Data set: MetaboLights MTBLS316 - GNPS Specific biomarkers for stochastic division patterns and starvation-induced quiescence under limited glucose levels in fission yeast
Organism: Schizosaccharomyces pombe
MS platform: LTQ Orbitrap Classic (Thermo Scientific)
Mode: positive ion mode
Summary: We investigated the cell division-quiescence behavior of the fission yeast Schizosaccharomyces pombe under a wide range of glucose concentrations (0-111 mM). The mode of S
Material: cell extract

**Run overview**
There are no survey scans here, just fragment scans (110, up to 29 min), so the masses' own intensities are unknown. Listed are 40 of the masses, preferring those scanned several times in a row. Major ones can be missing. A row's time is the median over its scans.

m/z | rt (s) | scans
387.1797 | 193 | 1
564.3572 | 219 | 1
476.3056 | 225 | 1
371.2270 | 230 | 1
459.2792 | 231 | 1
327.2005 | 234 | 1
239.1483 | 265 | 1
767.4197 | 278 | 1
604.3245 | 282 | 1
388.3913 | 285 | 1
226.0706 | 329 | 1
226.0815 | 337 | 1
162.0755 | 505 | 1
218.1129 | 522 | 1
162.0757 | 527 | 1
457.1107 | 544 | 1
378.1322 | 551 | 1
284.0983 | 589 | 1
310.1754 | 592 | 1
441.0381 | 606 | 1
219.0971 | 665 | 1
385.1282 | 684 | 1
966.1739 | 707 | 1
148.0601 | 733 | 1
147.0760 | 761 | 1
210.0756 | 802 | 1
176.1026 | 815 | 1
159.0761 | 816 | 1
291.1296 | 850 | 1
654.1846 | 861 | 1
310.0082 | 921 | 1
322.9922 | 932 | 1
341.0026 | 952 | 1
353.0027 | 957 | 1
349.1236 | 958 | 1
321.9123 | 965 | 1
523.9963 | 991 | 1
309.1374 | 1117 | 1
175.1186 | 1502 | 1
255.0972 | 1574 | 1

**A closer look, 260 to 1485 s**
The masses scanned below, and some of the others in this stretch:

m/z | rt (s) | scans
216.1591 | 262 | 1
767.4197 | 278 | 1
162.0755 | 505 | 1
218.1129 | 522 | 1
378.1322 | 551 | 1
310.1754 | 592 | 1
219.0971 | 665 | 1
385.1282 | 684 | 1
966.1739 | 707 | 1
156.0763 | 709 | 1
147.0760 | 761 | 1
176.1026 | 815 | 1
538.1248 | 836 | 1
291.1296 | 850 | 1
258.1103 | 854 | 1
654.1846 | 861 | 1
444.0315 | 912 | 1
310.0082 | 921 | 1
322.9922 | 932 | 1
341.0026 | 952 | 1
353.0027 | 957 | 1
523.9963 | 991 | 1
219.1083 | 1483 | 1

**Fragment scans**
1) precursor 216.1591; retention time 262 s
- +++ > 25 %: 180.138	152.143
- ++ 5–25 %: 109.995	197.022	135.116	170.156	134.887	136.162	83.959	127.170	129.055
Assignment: C11H22NO3+; most likely C11H21NO3 as [M+H]+. No structure assigned. Estimated probability 0.81.
Annotated peaks: 129.055 = C6H9O3+ (C5H13N lost); 135.116 = C10H15+; 152.143 = C10H18N+ (CH2O2 + H2O lost); 180.138 = C11H18NO+ (2 H2O lost)

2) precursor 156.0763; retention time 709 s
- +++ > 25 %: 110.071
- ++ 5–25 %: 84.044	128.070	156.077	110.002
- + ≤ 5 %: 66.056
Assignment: Likely histidine, NC(Cc1c[nH]cn1)C(=O)O (C6H9N3O2, [M+H]+). Estimated probability 0.72.
Ranked candidates for C6H9N3O2 [M+H]+: histidine, NC(Cc1c[nH]cn1)C(=O)O: 72%; something else: 28%
Annotated peaks: 84.044 = C4H6NO+ (C2H4N2O lost); 110.071 = C5H8N3+ histidine immonium; 156.077 = C6H10N3O2+ (precursor)

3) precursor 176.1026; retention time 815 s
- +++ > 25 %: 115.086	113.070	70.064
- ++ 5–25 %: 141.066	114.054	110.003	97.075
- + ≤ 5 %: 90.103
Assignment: Likely Citrulline, NC(=O)NCCCC(N)C(=O)O (C6H13N3O3, [M+H]+). Estimated probability 0.86.
Ranked candidates for C6H13N3O3 [M+H]+: Citrulline, NC(=O)NCCCC(N)C(=O)O: 86%; something else: 14%
Annotated peaks: 70.064 = C4H8N+ (C2H6N2O3 lost); 97.075 = C5H9N2+ (CH5NO3 lost); 113.070 = C5H9N2O+ (CH5NO2 lost); 114.054 = C5H8NO2+ (CH6N2O lost); 115.086 = C5H11N2O+ (CH3NO2 lost); 141.066 = C6H9N2O2+ (H2O + NH3 lost)

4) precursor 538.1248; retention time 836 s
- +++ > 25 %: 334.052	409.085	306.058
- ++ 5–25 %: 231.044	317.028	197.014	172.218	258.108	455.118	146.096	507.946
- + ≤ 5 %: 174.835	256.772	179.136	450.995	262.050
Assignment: Neutral losses: C5H7NO3 to 409.085. By mass alone: 146.096 C10H12N+.

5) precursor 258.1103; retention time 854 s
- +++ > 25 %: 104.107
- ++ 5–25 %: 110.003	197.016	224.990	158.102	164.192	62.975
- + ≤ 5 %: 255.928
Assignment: Tentative composition C8H21NO6P+. Estimated probability 0.66.
Annotated peaks: 104.107 = C5H14NO+ (C3H7O5P lost)

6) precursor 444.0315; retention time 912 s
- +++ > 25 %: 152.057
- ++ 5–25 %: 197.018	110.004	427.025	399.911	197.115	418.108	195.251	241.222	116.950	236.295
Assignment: Tentatively Guanosine diphosphate, Nc1nc(=O)c2ncn(C3OC(COP(=O)(O)OP(=O)(O)O)C(O)C3O)c2[nH]1 (C10H15N5O11P2, [M+H]+). Estimated probability 0.56.
Ranked candidates for C10H15N5O11P2 [M+H]+: Guanosine diphosphate, Nc1nc(=O)c2ncn(C3OC(COP(=O)(O)OP(=O)(O)O)C(O)C3O)c2[nH]1: 56%; something else: 44%
Annotated peaks: 152.057 = C5H6N5O+

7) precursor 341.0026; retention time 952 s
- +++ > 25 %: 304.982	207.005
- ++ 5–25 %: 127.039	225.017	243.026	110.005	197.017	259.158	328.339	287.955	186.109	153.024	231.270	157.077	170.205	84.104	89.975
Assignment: Neutral losses: 2 H2O to 304.982, H3PO4 to 243.026.

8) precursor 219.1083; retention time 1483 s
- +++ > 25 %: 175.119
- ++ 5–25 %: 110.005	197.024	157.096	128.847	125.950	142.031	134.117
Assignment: Neutral losses: CO2 to 175.119.

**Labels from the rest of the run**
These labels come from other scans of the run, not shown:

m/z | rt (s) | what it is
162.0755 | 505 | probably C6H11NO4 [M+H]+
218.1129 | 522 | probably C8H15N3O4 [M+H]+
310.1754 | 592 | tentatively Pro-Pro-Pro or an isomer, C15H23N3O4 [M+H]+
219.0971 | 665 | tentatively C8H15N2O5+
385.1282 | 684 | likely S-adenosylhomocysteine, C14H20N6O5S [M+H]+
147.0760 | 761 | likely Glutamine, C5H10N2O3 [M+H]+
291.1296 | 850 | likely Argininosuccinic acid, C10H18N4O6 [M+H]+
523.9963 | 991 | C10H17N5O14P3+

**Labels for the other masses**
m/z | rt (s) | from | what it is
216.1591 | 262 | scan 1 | probably C11H21NO3 [M+H]+
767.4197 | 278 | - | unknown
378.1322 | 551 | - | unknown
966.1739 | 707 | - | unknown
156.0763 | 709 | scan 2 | likely histidine, C6H9N3O2 [M+H]+
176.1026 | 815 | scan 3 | likely Citrulline, C6H13N3O3 [M+H]+
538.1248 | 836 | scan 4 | unknown
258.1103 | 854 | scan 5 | tentatively C8H21NO6P+
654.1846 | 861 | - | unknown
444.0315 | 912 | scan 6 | tentatively Guanosine diphosphate, C10H15N5O11P2 [M+H]+
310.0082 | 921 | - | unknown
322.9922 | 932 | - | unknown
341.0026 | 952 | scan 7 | unknown
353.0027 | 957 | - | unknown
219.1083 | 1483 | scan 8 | unknown